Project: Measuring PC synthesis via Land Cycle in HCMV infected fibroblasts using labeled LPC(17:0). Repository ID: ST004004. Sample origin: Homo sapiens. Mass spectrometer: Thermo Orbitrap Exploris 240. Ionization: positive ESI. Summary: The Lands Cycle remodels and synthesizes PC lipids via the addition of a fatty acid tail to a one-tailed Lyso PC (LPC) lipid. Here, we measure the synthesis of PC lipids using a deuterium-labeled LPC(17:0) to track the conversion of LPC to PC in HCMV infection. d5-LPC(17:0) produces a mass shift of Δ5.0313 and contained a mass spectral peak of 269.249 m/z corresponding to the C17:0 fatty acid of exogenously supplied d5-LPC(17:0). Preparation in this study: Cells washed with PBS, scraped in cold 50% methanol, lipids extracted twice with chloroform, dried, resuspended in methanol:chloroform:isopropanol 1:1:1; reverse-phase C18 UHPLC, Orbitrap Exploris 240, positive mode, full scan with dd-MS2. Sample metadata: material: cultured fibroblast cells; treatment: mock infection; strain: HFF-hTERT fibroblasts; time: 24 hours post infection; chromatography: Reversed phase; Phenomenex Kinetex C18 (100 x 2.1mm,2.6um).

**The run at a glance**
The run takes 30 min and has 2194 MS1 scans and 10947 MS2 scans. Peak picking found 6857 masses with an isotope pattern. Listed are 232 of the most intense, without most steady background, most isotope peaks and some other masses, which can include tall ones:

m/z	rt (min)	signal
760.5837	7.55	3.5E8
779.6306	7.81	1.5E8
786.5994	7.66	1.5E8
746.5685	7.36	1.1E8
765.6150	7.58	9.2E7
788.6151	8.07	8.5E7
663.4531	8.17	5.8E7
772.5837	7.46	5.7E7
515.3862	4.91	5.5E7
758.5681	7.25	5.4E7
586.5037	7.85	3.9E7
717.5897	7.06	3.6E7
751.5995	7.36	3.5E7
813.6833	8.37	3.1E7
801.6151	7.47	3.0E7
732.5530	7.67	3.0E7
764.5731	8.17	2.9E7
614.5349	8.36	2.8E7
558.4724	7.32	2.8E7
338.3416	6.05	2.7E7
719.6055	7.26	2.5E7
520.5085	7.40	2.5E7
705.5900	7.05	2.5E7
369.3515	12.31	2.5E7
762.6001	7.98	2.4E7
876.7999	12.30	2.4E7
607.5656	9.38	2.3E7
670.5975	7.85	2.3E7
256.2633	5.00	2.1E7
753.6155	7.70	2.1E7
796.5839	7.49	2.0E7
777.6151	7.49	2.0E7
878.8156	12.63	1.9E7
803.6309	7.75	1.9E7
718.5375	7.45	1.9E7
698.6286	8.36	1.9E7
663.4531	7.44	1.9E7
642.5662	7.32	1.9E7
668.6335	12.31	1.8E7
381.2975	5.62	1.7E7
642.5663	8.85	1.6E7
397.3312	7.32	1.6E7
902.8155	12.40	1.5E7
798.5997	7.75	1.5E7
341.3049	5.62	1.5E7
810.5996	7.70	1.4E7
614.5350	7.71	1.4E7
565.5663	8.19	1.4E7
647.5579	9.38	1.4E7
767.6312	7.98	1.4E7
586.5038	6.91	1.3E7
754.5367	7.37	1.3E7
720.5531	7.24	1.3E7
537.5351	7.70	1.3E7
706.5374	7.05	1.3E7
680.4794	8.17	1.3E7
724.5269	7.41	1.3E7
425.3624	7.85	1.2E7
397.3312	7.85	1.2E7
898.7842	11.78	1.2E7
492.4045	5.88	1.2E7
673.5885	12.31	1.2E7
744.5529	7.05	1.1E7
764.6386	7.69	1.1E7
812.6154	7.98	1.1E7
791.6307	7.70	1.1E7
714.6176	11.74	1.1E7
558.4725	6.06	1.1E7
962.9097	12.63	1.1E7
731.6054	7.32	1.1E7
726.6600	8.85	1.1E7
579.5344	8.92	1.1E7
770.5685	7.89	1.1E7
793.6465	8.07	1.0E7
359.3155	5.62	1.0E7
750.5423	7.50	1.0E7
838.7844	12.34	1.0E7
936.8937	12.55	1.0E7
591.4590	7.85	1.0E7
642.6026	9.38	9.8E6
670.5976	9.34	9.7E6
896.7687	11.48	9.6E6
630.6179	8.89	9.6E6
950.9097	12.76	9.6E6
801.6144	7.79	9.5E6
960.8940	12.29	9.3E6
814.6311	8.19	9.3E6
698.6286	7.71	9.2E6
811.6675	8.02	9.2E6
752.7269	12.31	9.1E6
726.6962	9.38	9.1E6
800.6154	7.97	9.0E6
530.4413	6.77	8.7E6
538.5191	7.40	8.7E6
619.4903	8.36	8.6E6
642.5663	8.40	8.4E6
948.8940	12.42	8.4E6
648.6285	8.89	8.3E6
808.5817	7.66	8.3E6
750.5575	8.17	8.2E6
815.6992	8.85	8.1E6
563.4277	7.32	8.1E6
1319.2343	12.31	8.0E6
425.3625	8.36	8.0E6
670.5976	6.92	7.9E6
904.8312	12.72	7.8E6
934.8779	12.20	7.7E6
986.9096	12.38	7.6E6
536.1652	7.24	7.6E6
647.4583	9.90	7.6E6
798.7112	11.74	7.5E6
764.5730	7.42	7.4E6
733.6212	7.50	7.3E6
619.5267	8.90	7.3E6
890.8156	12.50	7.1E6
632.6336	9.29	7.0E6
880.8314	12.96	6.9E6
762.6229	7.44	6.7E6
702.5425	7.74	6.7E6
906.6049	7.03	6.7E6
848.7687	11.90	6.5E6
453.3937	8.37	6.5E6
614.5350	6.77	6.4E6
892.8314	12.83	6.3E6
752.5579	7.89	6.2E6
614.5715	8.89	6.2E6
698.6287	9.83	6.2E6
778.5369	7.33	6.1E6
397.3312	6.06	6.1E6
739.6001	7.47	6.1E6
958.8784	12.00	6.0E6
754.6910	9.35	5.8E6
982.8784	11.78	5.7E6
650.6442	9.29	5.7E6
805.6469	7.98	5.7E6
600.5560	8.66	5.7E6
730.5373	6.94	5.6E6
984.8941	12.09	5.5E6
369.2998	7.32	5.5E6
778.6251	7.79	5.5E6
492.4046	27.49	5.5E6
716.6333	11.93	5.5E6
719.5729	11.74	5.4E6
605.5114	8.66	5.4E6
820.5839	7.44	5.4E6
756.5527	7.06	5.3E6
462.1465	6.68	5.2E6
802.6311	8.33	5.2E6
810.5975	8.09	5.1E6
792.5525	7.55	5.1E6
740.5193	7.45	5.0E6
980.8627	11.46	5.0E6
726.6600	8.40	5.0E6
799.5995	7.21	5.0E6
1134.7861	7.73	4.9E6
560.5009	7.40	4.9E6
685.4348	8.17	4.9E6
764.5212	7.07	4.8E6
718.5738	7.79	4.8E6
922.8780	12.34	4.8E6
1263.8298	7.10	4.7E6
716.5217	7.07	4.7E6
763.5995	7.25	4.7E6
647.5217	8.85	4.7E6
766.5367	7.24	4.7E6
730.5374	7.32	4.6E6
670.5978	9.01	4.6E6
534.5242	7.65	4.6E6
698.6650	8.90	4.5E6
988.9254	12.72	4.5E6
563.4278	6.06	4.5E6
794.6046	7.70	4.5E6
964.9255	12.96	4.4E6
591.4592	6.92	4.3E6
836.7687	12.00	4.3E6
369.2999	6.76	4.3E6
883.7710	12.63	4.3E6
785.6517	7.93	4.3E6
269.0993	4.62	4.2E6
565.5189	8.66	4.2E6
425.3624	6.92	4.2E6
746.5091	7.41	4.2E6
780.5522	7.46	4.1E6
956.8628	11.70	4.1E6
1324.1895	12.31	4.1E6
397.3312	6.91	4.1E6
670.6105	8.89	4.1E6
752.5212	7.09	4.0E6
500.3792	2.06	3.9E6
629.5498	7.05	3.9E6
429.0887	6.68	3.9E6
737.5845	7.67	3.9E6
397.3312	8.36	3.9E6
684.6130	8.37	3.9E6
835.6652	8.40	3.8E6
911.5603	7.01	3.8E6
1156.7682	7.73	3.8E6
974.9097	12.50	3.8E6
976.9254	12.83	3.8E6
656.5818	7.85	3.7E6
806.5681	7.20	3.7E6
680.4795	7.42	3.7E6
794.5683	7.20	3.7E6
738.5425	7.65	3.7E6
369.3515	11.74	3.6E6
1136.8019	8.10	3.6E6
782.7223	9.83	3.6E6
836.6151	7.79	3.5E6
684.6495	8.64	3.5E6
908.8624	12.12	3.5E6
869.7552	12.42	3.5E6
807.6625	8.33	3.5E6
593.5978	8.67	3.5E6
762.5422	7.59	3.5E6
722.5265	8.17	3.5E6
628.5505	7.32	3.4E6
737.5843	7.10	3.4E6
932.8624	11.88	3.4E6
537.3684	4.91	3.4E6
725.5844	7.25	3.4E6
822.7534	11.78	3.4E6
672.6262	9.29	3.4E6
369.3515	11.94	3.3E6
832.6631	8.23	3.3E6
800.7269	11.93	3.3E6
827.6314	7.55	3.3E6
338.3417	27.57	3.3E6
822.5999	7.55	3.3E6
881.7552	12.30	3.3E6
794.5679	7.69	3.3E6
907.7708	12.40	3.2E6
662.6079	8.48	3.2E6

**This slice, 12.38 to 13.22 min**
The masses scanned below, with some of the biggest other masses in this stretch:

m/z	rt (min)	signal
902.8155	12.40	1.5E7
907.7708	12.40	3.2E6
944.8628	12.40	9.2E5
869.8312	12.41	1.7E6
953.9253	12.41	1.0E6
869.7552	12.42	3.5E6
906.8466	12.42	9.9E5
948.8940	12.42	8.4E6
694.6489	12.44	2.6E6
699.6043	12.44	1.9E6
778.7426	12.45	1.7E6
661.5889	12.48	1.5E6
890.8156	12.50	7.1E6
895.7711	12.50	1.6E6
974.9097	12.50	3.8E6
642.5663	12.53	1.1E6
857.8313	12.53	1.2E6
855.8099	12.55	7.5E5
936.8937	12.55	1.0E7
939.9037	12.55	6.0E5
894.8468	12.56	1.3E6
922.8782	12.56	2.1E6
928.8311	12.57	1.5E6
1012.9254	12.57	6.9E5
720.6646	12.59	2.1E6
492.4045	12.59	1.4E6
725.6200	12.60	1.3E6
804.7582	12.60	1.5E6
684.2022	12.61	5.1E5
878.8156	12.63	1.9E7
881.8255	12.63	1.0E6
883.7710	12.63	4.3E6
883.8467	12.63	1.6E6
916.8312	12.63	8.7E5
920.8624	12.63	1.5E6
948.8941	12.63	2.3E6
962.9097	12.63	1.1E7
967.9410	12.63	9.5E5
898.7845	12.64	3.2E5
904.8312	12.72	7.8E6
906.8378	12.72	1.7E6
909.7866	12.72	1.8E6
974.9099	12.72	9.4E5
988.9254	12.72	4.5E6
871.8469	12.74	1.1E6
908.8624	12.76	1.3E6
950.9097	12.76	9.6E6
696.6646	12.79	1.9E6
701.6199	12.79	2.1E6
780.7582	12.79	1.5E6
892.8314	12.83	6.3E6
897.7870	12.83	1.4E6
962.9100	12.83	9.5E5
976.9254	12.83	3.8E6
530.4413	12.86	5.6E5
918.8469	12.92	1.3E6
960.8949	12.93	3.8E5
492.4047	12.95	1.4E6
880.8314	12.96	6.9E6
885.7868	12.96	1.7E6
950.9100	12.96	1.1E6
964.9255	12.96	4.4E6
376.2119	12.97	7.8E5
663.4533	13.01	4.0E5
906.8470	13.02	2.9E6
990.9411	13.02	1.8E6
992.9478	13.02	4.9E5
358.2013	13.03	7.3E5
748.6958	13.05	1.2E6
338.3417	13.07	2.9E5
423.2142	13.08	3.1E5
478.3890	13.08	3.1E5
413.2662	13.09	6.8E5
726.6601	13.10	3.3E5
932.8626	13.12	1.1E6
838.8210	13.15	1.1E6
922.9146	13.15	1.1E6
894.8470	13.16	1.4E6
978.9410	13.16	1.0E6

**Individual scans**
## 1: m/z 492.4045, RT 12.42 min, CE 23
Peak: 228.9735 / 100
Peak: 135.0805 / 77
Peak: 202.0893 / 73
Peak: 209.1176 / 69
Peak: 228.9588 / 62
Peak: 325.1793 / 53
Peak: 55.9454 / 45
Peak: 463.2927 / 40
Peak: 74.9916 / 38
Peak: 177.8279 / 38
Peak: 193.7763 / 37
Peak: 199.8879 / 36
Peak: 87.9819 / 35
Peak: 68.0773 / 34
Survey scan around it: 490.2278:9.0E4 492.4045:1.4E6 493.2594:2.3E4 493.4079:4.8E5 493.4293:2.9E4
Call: Ion formula probably C30H54NO4+. This scan alone may not settle the call. Some main peaks are unassigned, so the spectrum may be mixed.

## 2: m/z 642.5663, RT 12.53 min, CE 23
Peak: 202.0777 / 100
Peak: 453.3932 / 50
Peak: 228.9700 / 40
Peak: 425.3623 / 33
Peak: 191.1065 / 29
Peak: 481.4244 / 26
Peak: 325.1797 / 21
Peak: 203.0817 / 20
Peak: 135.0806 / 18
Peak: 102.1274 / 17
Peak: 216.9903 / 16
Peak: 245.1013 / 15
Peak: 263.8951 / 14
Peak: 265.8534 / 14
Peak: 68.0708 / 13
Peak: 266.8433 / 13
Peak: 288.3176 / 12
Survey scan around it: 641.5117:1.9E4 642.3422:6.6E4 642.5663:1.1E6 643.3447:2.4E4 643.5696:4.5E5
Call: The ion is C38H76NO6+.

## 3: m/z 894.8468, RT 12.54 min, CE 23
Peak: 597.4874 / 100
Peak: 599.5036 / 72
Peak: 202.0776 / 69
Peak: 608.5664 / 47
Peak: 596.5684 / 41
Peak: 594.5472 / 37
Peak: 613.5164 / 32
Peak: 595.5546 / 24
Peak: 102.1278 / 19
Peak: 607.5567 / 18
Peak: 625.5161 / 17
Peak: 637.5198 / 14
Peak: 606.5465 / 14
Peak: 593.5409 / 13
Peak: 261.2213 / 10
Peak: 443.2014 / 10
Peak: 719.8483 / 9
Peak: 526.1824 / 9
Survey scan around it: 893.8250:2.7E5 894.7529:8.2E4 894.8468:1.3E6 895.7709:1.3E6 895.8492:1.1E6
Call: Ion formula probably C56H112NO6+.

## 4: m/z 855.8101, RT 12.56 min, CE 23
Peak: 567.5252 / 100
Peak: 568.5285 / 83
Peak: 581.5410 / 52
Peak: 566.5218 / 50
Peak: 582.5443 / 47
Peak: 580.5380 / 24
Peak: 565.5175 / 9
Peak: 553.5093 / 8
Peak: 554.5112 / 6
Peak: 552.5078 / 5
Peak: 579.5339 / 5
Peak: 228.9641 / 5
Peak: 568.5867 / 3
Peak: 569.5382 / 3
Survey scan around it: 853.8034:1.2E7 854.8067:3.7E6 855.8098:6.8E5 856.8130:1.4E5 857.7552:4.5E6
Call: The ion is C52H107N2O6+. This ion alone may not settle the call.

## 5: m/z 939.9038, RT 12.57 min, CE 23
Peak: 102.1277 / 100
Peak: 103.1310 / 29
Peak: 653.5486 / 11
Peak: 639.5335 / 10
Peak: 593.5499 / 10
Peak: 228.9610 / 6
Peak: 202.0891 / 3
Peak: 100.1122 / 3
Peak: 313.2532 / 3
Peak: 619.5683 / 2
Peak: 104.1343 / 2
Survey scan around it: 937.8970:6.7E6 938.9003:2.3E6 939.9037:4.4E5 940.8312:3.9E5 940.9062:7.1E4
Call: Ion formula probably C58H119N2O6+. This ion alone may not settle the call.
Fragment ions:
- 102.1277 = C6H16N+

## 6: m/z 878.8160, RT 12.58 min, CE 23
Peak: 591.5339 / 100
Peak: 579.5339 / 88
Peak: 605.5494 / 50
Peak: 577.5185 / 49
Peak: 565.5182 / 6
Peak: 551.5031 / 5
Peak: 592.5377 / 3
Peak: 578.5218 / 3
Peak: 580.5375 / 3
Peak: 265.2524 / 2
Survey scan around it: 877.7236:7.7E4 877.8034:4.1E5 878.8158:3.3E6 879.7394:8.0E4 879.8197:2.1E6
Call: [M+NH4]+ of TG 52:1, C55H104O6 (rule-based lipid annotation).
Fragment ions:
- 551.5031 = C35H67O4+
- 565.5182 = C36H69O4+
- 577.5185 = C37H69O4+
- 579.5339 = C37H71O4+
- 591.5339 = C38H71O4+
- 605.5494 = C39H73O4+

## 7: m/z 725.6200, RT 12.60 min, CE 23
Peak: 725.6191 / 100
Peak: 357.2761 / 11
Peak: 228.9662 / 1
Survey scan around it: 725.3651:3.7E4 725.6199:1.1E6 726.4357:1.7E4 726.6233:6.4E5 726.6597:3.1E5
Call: Tentatively the lipid CE 22:3 (C49H82O2, [M+Na]+). This ion alone may not settle the call.
Fragment ions:
- 357.2761 = C22H38NaO2+
- 725.6191 = C49H82NaO2+ (precursor)

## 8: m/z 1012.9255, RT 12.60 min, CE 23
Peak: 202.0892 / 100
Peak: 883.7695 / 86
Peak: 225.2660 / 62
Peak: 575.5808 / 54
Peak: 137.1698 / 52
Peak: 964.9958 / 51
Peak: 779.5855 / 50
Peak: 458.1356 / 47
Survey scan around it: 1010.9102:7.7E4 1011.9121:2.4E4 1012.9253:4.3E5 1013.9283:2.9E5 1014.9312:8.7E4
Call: Ion formula probably C65H122NO6+. Some main peaks are unassigned, so the spectrum may be mixed.

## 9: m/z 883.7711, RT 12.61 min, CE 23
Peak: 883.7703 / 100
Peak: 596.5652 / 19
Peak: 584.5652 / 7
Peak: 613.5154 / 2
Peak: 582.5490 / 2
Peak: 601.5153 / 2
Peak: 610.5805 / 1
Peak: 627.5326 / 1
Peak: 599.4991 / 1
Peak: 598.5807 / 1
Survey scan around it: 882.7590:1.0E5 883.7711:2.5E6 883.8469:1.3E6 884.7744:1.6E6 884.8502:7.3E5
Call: Comes out with scan 6, and the two masses fit one molecule, C55H104O6, as [M+NH4]+ there and [M+Na]+ here. So this ion is probably C55H104NaO6+.

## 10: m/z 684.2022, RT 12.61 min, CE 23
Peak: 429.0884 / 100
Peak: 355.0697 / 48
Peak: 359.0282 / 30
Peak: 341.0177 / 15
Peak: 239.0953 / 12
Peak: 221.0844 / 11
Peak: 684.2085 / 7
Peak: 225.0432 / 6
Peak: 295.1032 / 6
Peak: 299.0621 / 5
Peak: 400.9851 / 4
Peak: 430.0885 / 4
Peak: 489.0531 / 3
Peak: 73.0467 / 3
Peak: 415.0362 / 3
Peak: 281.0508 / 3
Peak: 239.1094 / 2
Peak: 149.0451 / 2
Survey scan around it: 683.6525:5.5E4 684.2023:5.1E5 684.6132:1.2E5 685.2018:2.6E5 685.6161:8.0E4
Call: Likely siloxane background ion.

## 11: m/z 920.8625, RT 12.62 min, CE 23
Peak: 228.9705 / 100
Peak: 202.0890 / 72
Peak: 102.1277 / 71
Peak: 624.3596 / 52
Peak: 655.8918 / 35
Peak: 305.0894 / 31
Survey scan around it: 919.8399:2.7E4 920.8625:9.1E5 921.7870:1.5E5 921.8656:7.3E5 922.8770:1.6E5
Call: Ion formula probably C58H114NO6+. Some main peaks are unassigned, so the spectrum may be mixed.

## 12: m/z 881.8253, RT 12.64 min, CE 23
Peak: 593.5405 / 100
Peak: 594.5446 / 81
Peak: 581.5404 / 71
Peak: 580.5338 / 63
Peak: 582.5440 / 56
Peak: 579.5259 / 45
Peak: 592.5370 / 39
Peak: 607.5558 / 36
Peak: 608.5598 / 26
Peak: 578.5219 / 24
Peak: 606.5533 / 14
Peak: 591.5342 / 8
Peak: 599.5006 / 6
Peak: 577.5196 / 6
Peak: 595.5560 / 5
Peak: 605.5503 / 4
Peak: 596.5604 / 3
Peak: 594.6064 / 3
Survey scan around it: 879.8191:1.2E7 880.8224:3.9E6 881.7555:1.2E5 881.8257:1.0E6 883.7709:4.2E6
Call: The ion is C54H109N2O6+. This ion alone may not settle the call.

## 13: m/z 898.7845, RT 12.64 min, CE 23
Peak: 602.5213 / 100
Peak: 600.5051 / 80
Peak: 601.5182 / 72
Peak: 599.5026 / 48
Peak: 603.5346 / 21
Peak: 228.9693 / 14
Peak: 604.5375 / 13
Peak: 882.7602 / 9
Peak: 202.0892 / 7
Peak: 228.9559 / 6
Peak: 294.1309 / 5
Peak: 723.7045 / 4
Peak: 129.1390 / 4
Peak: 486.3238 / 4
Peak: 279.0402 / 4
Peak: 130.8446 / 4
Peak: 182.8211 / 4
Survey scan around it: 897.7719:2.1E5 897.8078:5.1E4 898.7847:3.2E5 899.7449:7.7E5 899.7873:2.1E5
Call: The ion is C57H104NO6+.

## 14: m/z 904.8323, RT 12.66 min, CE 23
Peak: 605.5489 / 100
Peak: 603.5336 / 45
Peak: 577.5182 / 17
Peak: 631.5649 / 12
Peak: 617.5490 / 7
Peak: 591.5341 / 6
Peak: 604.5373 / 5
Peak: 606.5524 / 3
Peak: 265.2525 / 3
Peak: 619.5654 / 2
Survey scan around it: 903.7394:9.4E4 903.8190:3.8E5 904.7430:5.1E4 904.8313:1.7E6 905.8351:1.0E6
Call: Level 3: TG 54:2 | C57H106O6 | [M+NH4]+.
Fragment ions:
- 577.5182 = C37H69O4+
- 591.5341 = C38H71O4+
- 603.5336 = C39H71O4+
- 605.5489 = C39H73O4+
- 617.5490 = C40H73O4+
- 631.5649 = C41H75O4+

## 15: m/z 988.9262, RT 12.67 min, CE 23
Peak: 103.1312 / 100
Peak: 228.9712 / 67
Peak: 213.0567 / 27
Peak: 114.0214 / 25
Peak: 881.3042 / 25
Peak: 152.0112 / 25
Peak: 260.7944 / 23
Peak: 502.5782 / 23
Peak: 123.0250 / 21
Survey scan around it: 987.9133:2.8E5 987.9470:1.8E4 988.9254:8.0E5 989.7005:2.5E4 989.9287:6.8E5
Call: Ion formula probably C63H122NO6+. Some main peaks are unassigned, so the spectrum may be mixed.

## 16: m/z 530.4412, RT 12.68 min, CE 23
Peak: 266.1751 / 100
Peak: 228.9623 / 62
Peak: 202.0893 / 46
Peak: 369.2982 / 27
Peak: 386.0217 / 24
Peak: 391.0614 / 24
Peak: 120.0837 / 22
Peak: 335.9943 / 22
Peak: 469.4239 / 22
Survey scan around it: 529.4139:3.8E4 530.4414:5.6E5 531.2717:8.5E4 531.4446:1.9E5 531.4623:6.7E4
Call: Ion formula probably C30H60NO6+. Some main peaks are unassigned, so the spectrum may be mixed.

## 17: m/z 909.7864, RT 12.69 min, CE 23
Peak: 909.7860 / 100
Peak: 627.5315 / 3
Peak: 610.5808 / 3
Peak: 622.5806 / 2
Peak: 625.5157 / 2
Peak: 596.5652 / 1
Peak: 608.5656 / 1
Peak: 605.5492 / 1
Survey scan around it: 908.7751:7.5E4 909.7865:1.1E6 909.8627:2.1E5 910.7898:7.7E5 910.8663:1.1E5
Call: Appears at about the same time as scan 14, and together they fit one molecule, C57H106O6, as [M+NH4]+ there and [M+Na]+ here. That would make the ion C57H106NaO6+.

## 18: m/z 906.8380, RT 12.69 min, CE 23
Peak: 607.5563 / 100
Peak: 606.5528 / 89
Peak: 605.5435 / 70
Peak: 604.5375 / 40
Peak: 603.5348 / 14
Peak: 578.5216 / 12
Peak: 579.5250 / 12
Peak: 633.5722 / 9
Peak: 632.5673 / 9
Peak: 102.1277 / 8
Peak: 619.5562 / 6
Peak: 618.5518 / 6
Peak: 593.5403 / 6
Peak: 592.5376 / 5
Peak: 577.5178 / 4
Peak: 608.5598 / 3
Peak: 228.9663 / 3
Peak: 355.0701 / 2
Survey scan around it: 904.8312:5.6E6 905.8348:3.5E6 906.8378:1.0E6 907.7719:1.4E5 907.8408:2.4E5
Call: The ion is C57H110NO6+. What was isolated is the M+2 isotope of that ion.

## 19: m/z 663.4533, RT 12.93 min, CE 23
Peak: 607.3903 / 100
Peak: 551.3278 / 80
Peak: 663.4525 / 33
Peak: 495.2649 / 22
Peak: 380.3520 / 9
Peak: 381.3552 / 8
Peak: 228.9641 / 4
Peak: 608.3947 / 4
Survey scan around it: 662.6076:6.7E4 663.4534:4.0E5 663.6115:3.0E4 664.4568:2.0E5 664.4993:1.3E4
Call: [M+H]+ of C42H63O4P, probably Tris(2,4-di-tert-butylphenyl)phosphate, CC(C)(C)c1ccc(OP(=O)(Oc2ccc(C(C)(C)C)cc2C(C)(C)C)Oc2ccc(C(C)(C)C)cc2C(C)(C)C)c(C(C)(C)C)c1. Class: Organic phosphoric acids and derivatives.
Chance of each structure for C42H63O4P [M+H]+:
- Tris(2,4-di-tert-butylphenyl)phosphate, CC(C)(C)c1ccc(OP(=O)(Oc2ccc(C(C)(C)C)cc2C(C)(C)C)Oc2ccc(C(C)(C)C)cc2C(C)(C)C)c(C(C)(C)C)c1: 78%
- something else: 22%
Fragment ions:
- 495.2649 = C30H40O4P+
- 551.3278 = C34H48O4P+
- 607.3903 = C38H56O4P+
- 663.4525 = C42H64O4P+ (precursor)

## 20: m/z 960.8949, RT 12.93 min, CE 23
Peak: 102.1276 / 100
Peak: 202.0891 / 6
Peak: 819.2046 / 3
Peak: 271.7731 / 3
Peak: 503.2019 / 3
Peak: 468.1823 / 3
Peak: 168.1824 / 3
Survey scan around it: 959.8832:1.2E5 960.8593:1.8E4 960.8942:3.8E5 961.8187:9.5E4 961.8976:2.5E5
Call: Ion formula probably C61H118NO6+.

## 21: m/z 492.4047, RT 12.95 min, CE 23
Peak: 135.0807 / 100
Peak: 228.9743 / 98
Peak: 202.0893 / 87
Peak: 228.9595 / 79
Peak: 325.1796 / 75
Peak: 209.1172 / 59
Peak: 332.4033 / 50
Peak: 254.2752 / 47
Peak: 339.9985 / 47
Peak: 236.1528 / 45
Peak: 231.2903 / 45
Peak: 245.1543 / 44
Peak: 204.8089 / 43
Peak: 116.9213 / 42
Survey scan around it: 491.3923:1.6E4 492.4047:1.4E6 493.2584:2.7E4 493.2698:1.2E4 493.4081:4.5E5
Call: Ion formula probably C30H54NO4+. This scan alone may not settle the call. Some main peaks are unassigned, so the spectrum may be mixed.

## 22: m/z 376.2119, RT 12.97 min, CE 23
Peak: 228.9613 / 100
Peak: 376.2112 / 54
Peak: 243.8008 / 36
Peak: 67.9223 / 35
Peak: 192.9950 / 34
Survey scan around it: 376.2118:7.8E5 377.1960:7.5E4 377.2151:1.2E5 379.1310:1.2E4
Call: Ion formula probably C21H30NO5+. This scan alone may not settle the call. Some main peaks are unassigned, so the spectrum may be mixed.

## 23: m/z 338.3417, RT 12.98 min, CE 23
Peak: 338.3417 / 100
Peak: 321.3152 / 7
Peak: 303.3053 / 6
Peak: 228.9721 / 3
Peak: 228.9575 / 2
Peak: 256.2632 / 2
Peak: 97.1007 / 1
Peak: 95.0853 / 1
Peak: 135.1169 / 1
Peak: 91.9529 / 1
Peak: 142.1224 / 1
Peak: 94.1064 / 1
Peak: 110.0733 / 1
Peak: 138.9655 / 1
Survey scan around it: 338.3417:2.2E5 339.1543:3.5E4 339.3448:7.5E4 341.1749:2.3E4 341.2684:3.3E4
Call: C22H44NO+; most likely C22H43NO as [M+H]+. No structure assigned.
Fragment ions:
- 95.0853 = C7H11+
- 97.1007 = C7H13+
- 135.1169 = C10H15+
- 142.1224 = C8H16NO+
- 256.2632 = C16H34NO+
- 303.3053 = C22H39+
- 321.3152 = C22H41O+
- 338.3417 = C22H44NO+ (precursor)

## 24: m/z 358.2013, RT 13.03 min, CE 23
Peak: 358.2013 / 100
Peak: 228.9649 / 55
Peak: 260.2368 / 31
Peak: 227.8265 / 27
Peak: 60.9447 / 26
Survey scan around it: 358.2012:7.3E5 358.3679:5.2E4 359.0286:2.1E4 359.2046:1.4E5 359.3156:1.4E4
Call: Ion formula probably C21H28NO4+. This scan alone may not settle the call.

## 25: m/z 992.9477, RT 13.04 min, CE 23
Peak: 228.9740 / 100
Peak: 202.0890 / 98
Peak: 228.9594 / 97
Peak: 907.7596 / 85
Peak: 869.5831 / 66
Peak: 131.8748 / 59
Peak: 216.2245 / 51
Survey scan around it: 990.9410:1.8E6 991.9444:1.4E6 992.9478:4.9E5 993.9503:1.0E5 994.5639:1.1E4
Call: Ion formula probably C63H124NO6+. What was isolated is the M+2 isotope of that ion.

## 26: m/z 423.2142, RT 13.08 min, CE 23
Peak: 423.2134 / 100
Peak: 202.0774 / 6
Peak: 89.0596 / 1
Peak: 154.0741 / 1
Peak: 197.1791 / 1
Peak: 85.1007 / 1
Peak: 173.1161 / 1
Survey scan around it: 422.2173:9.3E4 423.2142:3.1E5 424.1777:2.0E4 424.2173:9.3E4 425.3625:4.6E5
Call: Ion formula probably C24H32NaO5+. This ion alone may not settle the call.
Fragment ions:
- 85.1007 = C6H13+
- 202.0774 = C16H10+•
- 423.2134 = C24H32NaO5+ (precursor)

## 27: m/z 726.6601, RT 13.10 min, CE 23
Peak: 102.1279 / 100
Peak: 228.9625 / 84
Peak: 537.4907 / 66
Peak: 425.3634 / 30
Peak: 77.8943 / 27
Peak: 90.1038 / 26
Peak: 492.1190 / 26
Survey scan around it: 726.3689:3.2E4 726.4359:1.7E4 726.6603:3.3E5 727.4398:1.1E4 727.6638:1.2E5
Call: The ion is C44H88NO6+. This scan alone may not settle the call.

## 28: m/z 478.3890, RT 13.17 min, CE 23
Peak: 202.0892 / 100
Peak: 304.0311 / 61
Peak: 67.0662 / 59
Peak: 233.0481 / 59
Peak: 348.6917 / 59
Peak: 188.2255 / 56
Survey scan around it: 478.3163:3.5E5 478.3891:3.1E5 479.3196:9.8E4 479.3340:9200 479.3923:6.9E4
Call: Ion formula probably C29H52NO4+. This scan alone may not settle the call. Some main peaks are unassigned, so the spectrum may be mixed. The spectrum may be mixed.

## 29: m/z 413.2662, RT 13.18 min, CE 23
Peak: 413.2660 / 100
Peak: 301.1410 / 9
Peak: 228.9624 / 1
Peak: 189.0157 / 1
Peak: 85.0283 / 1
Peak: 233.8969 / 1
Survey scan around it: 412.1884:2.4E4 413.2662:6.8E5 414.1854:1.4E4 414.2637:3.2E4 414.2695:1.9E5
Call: [M+Na]+ of C24H38O4; a weak lead is Dioctyl Phthalate, CCCCCCCCOC(=O)c1ccccc1C(=O)OCCCCCCCC or something close to it. Class: Benzene and substituted derivatives.
Chance of each structure for C24H38O4 [M+Na]+:
- Dioctyl Phthalate, CCCCCCCCOC(=O)c1ccccc1C(=O)OCCCCCCCC: 41%
- Diisooctyl phthalate, CC(C)CCCCCOC(=O)c1ccccc1C(=O)OCCCCCC(C)C: 26%
- CCCCCCC(C)OC(=O)c1ccccc1C(=O)OC(C)CCCCCC: 4%
- something else: 29%
Fragment ions:
- 85.0283 = C4H5O2+
- 189.0157 = C8H6NaO4+
- 301.1410 = C16H22NaO4+
- 413.2660 = C24H38NaO4+ (precursor)

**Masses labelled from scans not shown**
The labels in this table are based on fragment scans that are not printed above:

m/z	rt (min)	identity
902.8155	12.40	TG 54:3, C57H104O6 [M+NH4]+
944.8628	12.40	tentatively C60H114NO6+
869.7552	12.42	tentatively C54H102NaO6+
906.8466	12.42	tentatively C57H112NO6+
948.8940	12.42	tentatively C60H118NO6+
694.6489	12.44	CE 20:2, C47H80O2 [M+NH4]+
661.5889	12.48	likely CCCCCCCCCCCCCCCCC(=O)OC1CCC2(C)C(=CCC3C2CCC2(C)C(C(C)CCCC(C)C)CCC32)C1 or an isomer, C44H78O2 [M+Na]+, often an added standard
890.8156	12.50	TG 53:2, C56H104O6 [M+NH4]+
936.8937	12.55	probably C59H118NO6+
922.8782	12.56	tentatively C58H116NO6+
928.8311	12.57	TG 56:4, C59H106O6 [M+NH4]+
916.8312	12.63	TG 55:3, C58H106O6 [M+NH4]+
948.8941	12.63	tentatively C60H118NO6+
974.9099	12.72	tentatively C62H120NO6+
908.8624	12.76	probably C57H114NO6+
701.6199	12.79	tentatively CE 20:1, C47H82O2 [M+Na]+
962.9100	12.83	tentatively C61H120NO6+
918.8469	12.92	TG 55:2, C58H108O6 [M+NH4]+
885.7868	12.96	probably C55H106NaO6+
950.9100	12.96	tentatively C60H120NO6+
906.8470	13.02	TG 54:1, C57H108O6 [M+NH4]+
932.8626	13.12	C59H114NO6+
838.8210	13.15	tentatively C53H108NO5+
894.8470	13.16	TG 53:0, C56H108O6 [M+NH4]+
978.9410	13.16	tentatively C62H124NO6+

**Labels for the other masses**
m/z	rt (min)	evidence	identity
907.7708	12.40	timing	probably [M+Na]+ of the molecule that gives 902.8155 (TG 54:3)
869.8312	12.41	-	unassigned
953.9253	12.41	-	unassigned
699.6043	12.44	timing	probably [M+Na]+ of the molecule that gives 694.6489 (CE 20:2)
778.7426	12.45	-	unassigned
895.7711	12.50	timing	probably [M+Na]+ of the molecule that gives 890.8156 (TG 53:2)
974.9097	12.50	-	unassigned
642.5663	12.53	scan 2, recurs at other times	probably C38H76NO6+ (perhaps background, or a peak's tail)
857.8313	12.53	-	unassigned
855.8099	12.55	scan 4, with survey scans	probably an isotope peak of 852.8000, and not the ion that its scan alone suggests
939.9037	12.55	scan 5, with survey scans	probably an isotope peak of 936.8937, and not the ion that its scan alone suggests
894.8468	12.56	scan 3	tentatively C56H112NO6+
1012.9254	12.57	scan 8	tentatively C65H122NO6+ (the spectrum may be mixed)
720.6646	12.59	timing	probably [M+NH4]+ of the molecule that gives 725.6200 (tentatively CE 22:3)
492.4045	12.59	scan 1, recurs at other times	tentatively C30H54NO4+ (the spectrum may be mixed) (perhaps background, or a peak's tail)
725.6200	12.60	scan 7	tentatively CE 22:3, C49H82O2 [M+Na]+
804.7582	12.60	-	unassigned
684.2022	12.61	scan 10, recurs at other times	probably a siloxane background ion (perhaps background, or a peak's tail)
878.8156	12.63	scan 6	TG 52:1, C55H104O6 [M+NH4]+
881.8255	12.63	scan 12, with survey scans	probably an isotope peak of 878.8156, and not the ion that its scan alone suggests
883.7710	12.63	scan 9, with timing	probably [M+Na]+ of the molecule that gives 878.8156 (TG 52:1)
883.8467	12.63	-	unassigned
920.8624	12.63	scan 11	tentatively C58H114NO6+ (the spectrum may be mixed)
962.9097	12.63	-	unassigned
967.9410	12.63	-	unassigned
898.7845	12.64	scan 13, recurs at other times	probably C57H104NO6+ (perhaps background, or a peak's tail)
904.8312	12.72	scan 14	TG 54:2, C57H106O6 [M+NH4]+
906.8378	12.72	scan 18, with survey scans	probably an isotope peak of 904.8312
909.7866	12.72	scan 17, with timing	probably [M+Na]+ of the molecule that gives 904.8312 (TG 54:2)
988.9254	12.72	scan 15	tentatively C63H122NO6+ (the spectrum may be mixed)
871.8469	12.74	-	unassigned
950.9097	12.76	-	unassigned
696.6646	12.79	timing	probably [M+NH4]+ of the molecule that gives 701.6199 (tentatively CE 20:1)
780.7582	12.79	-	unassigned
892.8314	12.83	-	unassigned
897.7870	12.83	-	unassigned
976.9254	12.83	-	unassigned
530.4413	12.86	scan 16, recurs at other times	tentatively C30H60NO6+ (the spectrum may be mixed) (perhaps background, or a peak's tail)
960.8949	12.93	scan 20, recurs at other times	tentatively C61H118NO6+ (perhaps background, or a peak's tail)
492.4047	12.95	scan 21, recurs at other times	tentatively C30H54NO4+ (the spectrum may be mixed) (perhaps background, or a peak's tail)
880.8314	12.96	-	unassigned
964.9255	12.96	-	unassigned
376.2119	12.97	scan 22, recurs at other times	tentatively C21H30NO5+ (the spectrum may be mixed) (perhaps background, or a peak's tail)
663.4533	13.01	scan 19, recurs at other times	likely Tris(2,4-di-tert-butylphenyl)phosphate, C42H63O4P [M+H]+, usually a lab contaminant (perhaps background, or a peak's tail)
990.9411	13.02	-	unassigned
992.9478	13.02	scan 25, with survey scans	probably an isotope peak of 990.9411
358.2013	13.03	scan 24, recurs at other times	tentatively C21H28NO4+ (perhaps background, or a peak's tail)
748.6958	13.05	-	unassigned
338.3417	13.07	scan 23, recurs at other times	probably C22H43NO [M+H]+ (perhaps background, or a peak's tail)
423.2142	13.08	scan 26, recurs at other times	tentatively C24H32NaO5+ (perhaps background, or a peak's tail)
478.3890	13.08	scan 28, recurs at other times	tentatively C29H52NO4+ (the spectrum may be mixed) (perhaps background, or a peak's tail)
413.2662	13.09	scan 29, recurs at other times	tentatively Dioctyl Phthalate or an isomer, C24H38O4 [M+Na]+, usually a lab contaminant (perhaps background, or a peak's tail)
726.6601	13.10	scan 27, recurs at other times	probably C44H88NO6+ (perhaps background, or a peak's tail)
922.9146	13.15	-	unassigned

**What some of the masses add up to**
- At 12.40 min, 2 masses probably come from one molecule, TG 54:3 (C57H104O6): 902.8155 [M+NH4]+ and 907.7708 [M+Na]+.
- At 12.44 min, 2 masses probably come from one molecule, CE 20:2 (C47H80O2): 694.6489 [M+NH4]+ and 699.6043 [M+Na]+.
- At 12.50 min, 2 masses probably come from one molecule, TG 53:2 (C56H104O6): 890.8156 [M+NH4]+ and 895.7711 [M+Na]+.
- At 12.60 min, 2 masses probably come from one molecule, tentatively CE 22:3 (C49H82O2): 725.6200 [M+Na]+ and 720.6646 [M+NH4]+.
- At 12.63 min, 2 masses probably come from one molecule, TG 52:1 (C55H104O6): 878.8156 [M+NH4]+ and 883.7710 [M+Na]+.
- At 12.72 min, 2 masses probably come from one molecule, TG 54:2 (C57H106O6): 904.8312 [M+NH4]+ and 909.7866 [M+Na]+.
- At 12.79 min, 2 masses probably come from one molecule, tentatively CE 20:1 (C47H82O2): 701.6199 [M+Na]+ and 696.6646 [M+NH4]+.